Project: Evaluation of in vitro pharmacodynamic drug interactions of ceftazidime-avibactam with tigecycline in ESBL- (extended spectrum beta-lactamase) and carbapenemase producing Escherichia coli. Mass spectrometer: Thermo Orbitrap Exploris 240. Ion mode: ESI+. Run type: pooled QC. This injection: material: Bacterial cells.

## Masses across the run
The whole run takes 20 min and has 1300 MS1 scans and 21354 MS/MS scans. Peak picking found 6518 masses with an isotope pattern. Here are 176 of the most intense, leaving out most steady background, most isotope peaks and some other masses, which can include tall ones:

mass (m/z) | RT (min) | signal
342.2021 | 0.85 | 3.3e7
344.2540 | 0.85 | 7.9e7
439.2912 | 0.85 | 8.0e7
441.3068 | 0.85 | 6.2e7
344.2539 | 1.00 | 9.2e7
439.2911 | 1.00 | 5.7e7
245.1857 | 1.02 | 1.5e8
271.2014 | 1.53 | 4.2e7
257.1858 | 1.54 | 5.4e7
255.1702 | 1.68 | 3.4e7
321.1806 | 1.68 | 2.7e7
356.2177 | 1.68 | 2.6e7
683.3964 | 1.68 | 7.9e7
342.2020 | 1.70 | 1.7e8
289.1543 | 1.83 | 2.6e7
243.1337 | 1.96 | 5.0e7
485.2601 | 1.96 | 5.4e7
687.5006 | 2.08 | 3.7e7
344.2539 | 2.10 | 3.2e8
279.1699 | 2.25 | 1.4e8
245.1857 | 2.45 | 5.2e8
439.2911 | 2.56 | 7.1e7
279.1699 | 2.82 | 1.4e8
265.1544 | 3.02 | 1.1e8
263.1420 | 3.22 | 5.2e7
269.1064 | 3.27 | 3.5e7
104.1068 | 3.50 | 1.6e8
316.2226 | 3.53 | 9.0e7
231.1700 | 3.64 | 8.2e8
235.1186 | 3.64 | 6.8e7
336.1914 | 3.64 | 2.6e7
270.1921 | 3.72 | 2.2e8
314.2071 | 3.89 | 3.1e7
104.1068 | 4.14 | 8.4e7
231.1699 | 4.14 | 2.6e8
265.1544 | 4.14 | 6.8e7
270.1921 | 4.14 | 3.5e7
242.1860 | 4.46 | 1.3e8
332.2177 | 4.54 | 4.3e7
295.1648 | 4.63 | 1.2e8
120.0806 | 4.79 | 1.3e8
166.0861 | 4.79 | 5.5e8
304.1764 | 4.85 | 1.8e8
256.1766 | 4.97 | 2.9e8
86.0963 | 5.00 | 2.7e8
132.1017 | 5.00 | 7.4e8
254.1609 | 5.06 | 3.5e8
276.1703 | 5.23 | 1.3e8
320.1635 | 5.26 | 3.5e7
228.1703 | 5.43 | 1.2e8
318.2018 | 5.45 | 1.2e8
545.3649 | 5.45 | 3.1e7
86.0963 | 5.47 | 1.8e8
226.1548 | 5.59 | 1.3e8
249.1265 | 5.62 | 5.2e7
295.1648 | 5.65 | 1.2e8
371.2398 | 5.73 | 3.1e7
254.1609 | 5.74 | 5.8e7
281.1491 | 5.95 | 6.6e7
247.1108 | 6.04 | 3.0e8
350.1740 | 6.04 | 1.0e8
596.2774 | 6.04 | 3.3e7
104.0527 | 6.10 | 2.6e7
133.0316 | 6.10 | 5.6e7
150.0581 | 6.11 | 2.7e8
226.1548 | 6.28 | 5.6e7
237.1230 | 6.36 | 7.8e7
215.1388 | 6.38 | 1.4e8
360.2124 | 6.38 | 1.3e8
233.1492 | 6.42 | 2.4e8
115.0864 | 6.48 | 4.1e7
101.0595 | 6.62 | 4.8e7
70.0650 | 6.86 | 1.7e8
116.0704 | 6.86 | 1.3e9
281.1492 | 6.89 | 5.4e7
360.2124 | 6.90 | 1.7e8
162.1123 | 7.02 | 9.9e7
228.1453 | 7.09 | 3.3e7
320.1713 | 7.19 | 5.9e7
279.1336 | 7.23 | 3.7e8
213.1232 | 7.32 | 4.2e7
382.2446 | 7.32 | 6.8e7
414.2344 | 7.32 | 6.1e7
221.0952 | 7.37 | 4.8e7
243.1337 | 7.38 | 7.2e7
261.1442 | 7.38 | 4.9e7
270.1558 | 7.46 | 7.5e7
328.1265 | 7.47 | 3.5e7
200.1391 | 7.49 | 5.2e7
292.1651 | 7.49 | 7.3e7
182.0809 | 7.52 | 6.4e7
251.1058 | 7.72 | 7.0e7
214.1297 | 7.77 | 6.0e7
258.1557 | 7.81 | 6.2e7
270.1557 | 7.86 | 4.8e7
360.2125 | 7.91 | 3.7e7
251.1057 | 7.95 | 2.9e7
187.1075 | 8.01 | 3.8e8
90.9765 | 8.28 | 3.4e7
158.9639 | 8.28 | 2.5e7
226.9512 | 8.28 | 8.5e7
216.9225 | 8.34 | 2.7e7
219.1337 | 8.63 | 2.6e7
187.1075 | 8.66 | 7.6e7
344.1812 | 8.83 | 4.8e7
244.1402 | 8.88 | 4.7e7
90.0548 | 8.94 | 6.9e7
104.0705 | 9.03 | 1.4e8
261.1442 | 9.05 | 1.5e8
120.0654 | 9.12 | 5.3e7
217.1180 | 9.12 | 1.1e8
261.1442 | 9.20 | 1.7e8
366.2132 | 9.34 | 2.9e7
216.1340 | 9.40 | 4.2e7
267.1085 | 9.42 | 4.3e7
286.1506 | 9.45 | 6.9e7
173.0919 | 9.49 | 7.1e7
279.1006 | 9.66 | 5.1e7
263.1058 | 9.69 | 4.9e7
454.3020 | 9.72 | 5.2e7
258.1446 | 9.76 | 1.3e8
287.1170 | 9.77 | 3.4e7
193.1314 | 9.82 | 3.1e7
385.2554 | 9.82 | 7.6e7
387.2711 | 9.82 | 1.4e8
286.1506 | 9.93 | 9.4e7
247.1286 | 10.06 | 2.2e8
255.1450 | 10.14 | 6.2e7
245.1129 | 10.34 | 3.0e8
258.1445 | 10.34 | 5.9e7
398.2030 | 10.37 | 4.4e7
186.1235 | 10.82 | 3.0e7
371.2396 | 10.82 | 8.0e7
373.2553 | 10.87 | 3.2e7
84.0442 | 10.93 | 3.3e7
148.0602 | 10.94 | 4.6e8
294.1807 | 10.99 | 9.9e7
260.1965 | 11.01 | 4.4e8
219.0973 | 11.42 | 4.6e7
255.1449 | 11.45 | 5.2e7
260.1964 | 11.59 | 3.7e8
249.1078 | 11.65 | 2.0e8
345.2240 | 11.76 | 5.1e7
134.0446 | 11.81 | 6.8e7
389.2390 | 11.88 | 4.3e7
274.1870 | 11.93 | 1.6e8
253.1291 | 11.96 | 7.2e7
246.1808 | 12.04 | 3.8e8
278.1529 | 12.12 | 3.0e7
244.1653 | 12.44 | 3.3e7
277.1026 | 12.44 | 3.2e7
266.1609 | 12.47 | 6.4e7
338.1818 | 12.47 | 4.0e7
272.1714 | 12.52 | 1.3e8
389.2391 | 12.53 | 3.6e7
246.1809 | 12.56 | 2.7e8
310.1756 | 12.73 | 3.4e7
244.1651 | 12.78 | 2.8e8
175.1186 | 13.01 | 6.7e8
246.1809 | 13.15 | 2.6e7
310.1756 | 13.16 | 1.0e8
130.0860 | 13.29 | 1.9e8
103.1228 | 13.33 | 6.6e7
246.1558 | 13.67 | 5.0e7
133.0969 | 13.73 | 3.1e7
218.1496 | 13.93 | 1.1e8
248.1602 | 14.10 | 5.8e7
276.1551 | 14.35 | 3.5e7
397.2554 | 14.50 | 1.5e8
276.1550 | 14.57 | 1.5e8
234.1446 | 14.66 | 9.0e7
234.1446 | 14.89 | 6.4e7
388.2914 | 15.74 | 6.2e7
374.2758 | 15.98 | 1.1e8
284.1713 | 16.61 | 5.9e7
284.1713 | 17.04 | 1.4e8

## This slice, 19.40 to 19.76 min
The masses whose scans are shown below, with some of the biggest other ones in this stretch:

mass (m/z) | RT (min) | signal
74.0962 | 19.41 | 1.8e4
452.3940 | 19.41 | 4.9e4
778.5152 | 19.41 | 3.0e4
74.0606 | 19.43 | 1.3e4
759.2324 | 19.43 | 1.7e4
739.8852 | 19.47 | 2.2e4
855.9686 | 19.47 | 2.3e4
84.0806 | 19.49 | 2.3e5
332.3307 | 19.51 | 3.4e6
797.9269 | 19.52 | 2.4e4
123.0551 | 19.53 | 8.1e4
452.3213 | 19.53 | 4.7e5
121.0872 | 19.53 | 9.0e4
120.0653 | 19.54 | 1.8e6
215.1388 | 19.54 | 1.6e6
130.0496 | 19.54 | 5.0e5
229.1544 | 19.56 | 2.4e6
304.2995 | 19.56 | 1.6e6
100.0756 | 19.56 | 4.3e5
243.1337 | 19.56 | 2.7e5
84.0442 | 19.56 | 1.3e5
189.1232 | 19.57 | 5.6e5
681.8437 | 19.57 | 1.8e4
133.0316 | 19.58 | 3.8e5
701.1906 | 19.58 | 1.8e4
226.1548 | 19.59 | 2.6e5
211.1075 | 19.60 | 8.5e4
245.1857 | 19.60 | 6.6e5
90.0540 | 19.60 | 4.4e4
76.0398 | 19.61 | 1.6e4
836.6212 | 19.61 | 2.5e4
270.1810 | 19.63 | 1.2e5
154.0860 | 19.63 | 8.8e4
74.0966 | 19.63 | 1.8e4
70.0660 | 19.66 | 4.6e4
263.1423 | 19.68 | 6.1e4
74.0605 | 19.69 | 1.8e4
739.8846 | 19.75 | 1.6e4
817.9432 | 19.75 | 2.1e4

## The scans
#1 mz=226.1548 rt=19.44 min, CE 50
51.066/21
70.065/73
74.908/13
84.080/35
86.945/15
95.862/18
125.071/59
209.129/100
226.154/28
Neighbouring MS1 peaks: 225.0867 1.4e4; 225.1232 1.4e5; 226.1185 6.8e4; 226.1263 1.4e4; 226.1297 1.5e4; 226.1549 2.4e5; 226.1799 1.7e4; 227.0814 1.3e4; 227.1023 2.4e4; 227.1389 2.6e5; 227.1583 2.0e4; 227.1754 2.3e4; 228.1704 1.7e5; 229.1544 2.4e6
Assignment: C11H20N3O2+; most likely C11H19N3O2 as [M+H]+. No structure assigned. (p = 0.79). Likely class: Carboxylic acids and derivatives.
Annotated peaks: 70.065 C4H8N+ | 84.080 C5H10N+ | 125.071 C6H9N2O+ | 209.129 C11H17N2O2+ | 226.154 precursor

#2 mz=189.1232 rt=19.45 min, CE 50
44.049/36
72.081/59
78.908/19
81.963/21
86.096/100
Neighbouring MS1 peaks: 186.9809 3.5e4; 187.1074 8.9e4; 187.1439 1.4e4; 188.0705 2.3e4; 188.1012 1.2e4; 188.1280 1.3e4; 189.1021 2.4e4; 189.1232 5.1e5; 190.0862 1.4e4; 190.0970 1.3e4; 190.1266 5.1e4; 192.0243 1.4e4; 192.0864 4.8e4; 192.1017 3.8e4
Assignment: C8H17N2O3+; most likely C8H16N2O3 as [M+H]+. No structure assigned. (p = 0.92). Likely class: Carboxylic acids and derivatives.
Chance of each structure for C8H16N2O3 [M+H]+: Gly-Ile, CCC(C)C(NC(=O)CN)C(=O)O (17%) | none of these (83%)
Annotated peaks: 44.049 C2H6N+ | 72.081 C4H10N+ | 86.096 C5H12N+

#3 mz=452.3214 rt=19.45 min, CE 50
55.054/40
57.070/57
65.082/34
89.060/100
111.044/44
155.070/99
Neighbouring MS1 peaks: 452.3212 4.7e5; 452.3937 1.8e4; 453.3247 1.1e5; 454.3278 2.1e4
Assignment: [M+NH4]+ of C22H42O8: Bis[2-(2-butoxyethoxy)ethyl] hexandioate, CCCCOCCOCCOC(=O)CCCCC(=O)OCCOCCOCCCC, or an isomer much like it. (p = 0.92).
Chance of each structure for C22H42O8 [M+NH4]+: Bis[2-(2-butoxyethoxy)ethyl] hexandioate, CCCCOCCOCCOC(=O)CCCCC(=O)OCCOCCOCCCC (45%) | none of these (55%)
Annotated peaks: 55.054 C4H7+ | 57.070 C4H9+ | 89.060 C4H9O2+ | 111.044 C6H7O2+ | 155.070 C8H11O3+

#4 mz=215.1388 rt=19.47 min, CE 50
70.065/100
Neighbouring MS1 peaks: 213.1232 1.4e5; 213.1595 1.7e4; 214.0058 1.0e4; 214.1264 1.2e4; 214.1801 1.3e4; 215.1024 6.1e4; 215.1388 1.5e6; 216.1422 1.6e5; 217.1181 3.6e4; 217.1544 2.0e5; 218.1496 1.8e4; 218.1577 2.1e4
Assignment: C10H19N2O3+; most likely C10H18N2O3 as [M+H]+. No structure assigned. (p = 0.99). Likely class: Carboxylic acids and derivatives.
Chance of each structure for C10H18N2O3 [M+H]+: H-Pro-Val-OH, CC(C)C(NC(=O)C1CCCN1)C(=O)O (41%) | none of these (59%)
Annotated peaks: 70.065 C4H8N+

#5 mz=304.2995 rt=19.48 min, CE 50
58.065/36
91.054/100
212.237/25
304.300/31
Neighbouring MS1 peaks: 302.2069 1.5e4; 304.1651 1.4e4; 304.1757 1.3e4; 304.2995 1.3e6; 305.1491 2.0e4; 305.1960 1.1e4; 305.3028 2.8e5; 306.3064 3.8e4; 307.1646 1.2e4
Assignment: The ion is C21H38N+. (p = 1.00). Likely class: Benzene and substituted derivatives.
Annotated peaks: 58.065 C3H8N+ | 91.054 C7H7+ | 212.237 C14H30N+ | 304.300 precursor

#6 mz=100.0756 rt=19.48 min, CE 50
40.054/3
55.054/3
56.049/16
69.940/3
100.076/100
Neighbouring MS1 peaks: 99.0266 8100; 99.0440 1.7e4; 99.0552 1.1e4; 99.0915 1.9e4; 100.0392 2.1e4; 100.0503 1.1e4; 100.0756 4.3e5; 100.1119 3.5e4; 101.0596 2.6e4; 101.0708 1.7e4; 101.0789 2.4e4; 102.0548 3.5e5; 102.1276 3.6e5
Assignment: The ion is C5H10NO+. (p = 1.00).
Annotated peaks: 55.054 C4H7+ | 56.049 C3H6N+ | 100.076 precursor

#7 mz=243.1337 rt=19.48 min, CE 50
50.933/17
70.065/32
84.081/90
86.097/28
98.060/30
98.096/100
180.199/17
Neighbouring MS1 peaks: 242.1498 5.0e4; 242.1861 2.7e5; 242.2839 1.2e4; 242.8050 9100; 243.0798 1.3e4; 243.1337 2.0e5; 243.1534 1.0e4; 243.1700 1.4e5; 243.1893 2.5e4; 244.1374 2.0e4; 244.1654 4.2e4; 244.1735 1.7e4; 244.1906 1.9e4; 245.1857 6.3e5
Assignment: The ion is C11H19N2O4+. (p = 0.99).
Annotated peaks: 70.065 C4H8N+ | 84.081 C5H10N+ | 86.097 C5H12N+ | 98.060 C5H8NO+ | 98.096 C6H12N+

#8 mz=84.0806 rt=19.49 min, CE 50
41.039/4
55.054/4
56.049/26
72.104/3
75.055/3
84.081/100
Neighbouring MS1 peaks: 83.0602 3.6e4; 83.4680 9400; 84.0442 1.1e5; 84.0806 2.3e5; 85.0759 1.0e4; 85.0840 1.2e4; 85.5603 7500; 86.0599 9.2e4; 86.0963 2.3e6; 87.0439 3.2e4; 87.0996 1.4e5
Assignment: The ion is C5H10N+. (p = 1.00).
Annotated peaks: 41.039 C3H5+ | 55.054 C4H7+ | 56.049 C3H6N+ | 84.081 precursor

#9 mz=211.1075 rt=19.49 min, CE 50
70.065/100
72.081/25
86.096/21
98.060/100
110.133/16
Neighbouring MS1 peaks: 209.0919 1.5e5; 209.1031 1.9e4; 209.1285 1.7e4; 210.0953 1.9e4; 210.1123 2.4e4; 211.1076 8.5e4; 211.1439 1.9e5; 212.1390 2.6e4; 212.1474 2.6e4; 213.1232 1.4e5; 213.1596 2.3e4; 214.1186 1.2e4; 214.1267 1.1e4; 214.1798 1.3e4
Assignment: The ion is C10H15N2O3+. (p = 1.00).
Annotated peaks: 70.065 C4H8N+ | 72.081 C4H10N+ | 86.096 C5H12N+ | 98.060 C5H8NO+

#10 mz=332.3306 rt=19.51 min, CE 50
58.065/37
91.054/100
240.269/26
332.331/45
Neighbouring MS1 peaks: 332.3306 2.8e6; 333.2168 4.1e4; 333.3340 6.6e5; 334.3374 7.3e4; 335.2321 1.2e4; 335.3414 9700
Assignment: [M]+ of C23H42N: Benzyl-dimethyl-tetradecylammonium, CCCCCCCCCCCCCC[N+](C)(C)Cc1ccccc1, or an isomer much like it. (p = 0.97). Likely class: Benzene and substituted derivatives.
Annotated peaks: 58.065 C3H8N+ | 91.054 C7H7+ | 240.269 C16H34N+ | 332.331 precursor

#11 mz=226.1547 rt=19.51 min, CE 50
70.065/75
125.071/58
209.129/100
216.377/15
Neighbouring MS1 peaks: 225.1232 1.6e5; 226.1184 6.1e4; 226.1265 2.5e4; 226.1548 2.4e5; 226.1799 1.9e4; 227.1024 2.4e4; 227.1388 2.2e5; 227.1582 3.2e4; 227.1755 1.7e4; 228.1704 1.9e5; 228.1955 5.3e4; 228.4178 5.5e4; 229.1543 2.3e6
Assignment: C11H20N3O2+; most likely C11H19N3O2 as [M+H]+. No structure assigned. (p = 0.80). Likely class: Carboxylic acids and derivatives.
Annotated peaks: 70.065 C4H8N+ | 125.071 C6H9N2O+ | 209.129 C11H17N2O2+

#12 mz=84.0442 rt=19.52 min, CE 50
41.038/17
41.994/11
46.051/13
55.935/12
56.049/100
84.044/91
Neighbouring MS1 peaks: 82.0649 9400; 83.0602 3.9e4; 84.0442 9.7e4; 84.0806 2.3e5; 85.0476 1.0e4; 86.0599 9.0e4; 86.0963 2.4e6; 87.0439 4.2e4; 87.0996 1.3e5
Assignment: The ion is C4H6NO+. Possibly formed in the source. (p = 0.97).
Annotated peaks: 41.038 C3H5+ | 56.049 C3H6N+ | 84.044 precursor

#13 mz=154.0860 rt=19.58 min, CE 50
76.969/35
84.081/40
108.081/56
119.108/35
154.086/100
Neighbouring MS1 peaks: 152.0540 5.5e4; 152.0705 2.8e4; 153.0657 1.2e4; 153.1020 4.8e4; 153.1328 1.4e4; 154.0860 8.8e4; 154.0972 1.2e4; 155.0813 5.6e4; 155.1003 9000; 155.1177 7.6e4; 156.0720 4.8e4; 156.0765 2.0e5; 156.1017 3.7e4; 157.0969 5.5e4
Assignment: C8H12NO2+; most likely C8H11NO2 as [M+H]+. No structure assigned. (p = 0.75).
Chance of each structure for C8H11NO2 [M+H]+: 1-azabicyclo[4.1.0]heptane-7,7-dicarbaldehyde, O=CC1(C=O)C2CCCCN21 (10%) | none of these (90%)
Annotated peaks: 84.081 C5H10N+ | 108.081 C7H10N+ | 154.086 precursor

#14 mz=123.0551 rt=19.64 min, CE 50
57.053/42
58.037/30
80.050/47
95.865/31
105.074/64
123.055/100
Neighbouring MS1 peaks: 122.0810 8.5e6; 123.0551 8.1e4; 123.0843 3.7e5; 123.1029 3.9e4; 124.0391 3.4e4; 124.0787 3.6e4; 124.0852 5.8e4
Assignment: Ion formula probably C6H7N2O+. Much of the strong signal is not assigned to this ion. The spectrum may be mixed.

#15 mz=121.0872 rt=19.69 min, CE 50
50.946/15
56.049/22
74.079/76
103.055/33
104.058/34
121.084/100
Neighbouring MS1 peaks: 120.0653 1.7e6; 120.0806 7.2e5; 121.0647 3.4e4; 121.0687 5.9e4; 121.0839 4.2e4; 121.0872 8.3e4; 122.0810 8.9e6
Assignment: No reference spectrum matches. No formula scored well. Fragments with one fitting formula: 56.049 C3H6N+. The spectrum may be mixed.

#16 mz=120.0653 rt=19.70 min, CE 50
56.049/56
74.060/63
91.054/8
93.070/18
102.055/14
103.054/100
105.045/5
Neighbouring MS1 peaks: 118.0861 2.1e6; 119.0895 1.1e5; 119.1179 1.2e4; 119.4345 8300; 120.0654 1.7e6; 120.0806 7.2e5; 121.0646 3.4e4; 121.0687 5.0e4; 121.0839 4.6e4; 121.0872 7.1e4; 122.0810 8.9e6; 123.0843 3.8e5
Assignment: The ion is C4H10NO3+. (p = 1.00). Likely class: Carboxylic acids and derivatives.
Annotated peaks: 56.049 C3H6N+ | 74.060 C3H8NO+ | 102.055 C4H8NO2+

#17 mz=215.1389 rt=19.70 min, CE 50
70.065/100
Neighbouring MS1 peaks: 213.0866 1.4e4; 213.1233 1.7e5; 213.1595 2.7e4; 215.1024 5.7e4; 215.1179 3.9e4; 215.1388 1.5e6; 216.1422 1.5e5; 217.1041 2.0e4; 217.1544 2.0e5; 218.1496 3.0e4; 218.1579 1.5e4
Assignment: Likely H-Pro-Val-OH, CC(C)C(NC(=O)C1CCCN1)C(=O)O or a close isomer (C10H18N2O3, [M+H]+). (p = 0.78). Likely class: Carboxylic acids and derivatives.
Annotated peaks: 70.065 C4H8N+

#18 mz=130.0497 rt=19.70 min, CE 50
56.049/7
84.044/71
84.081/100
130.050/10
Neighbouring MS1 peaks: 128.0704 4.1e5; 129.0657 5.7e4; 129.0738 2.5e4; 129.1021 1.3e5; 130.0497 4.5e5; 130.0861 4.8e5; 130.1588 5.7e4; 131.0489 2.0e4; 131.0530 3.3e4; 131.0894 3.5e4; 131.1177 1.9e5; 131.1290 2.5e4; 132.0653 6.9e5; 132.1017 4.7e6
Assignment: The ion is C5H8NO3+. Much of the strong signal is not assigned to this ion. The spectrum may be mixed.

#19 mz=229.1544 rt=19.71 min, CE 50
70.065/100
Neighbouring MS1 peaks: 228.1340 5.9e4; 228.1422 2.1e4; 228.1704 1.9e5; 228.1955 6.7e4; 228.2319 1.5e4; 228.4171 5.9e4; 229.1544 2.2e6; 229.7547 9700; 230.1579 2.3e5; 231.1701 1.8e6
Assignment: C11H21N2O3+; most likely C11H20N2O3 as [M+H]+. No structure assigned. (p = 0.72).
Chance of each structure for C11H20N2O3 [M+H]+: Pro-ile, CCC(C)C(NC(=O)C1CCCN1)C(=O)O (15%) | none of these (85%)
Annotated peaks: 70.065 C4H8N+

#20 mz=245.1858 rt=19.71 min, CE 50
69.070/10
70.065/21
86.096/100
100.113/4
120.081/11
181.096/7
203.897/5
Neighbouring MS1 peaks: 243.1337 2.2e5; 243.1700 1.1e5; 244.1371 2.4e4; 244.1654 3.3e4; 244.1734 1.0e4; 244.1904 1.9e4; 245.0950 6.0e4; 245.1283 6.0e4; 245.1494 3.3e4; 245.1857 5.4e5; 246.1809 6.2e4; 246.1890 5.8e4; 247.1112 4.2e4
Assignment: [M+H]+ of C12H24N2O3; a weak lead is H-Leu-Ile-OH, CCC(C)C(NC(=O)C(N)CC(C)C)C(=O)O or something close to it. (p = 0.57). Likely class: Carboxylic acids and derivatives.
Annotated peaks: 69.070 C5H9+ | 70.065 C4H8N+ | 86.096 C5H12N+ | 100.113 C6H14N+ | 120.081 C8H10N+

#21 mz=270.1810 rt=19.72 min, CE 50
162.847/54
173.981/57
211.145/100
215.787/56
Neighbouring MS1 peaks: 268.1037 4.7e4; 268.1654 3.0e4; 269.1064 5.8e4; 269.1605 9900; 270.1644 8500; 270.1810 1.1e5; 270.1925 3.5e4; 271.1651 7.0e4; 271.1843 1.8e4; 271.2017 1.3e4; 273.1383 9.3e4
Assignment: The ion is C13H24N3O3+. This scan alone may not settle the call. Much of the strong signal is not assigned to this ion.

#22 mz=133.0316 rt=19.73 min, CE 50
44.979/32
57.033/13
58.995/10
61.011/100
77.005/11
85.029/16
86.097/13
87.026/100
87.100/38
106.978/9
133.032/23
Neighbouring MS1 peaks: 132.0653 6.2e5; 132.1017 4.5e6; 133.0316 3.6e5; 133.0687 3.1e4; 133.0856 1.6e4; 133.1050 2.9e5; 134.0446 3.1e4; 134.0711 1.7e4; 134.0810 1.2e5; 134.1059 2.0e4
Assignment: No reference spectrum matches. No formula scored well. Precursor loses CH2O2 to 87.026. Fragments with one fitting formula: 85.029 C4H5O2+, 57.033 C3H5O+. The spectrum may be mixed.

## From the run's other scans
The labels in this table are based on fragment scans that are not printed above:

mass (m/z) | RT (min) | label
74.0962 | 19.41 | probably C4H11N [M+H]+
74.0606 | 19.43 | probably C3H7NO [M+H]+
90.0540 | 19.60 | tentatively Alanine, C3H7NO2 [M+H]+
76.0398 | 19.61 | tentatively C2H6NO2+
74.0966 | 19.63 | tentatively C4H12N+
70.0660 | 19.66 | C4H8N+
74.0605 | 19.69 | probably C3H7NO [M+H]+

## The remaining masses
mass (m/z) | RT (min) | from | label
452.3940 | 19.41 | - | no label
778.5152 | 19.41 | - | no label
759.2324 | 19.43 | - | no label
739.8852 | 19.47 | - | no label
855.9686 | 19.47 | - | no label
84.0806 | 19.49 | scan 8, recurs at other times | C5H10N+ (perhaps background, or a peak's tail)
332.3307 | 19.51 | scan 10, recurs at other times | Benzyl-dimethyl-tetradecylammonium or an isomer, C23H42N [M]+, usually a lab contaminant (perhaps background, or a peak's tail)
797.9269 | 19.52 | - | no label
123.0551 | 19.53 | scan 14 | tentatively C6H7N2O+ (the spectrum may be mixed)
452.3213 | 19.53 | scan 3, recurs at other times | Bis[2-(2-butoxyethoxy)ethyl] hexandioate or an isomer, C22H42O8 [M+NH4]+, usually a lab contaminant (perhaps background, or a peak's tail)
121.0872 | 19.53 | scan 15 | no label
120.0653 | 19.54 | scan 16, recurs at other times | C4H10NO3+ (perhaps background, or a peak's tail)
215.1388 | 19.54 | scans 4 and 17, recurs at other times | likely H-Pro-Val-OH or an isomer, C10H18N2O3 [M+H]+ (perhaps background, or a peak's tail)
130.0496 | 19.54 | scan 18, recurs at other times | probably C5H8NO3+ (the spectrum may be mixed) (perhaps background, or a peak's tail)
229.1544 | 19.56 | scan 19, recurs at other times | probably C11H20N2O3 [M+H]+ (perhaps background, or a peak's tail)
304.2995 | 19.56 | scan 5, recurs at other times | C21H38N+ (perhaps background, or a peak's tail)
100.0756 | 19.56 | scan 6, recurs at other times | C5H10NO+ (perhaps background, or a peak's tail)
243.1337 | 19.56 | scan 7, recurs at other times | C11H19N2O4+ (perhaps background, or a peak's tail)
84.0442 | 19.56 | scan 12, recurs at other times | C4H6NO+ (perhaps background, or a peak's tail)
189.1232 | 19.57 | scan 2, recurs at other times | probably C8H16N2O3 [M+H]+ (perhaps background, or a peak's tail)
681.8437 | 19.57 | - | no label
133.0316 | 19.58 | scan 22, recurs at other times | no label (perhaps background, or a peak's tail)
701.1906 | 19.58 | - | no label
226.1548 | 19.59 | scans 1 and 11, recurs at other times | probably C11H19N3O2 [M+H]+ (perhaps background, or a peak's tail)
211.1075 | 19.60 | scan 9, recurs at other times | C10H15N2O3+ (perhaps background, or a peak's tail)
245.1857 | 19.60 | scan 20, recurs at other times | tentatively H-Leu-Ile-OH or an isomer, C12H24N2O3 [M+H]+ (perhaps background, or a peak's tail)
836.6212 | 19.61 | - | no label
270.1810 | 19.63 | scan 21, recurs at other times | probably C13H24N3O3+ (the spectrum may be mixed) (perhaps background, or a peak's tail)
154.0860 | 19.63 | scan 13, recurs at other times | probably C8H11NO2 [M+H]+ (perhaps background, or a peak's tail)
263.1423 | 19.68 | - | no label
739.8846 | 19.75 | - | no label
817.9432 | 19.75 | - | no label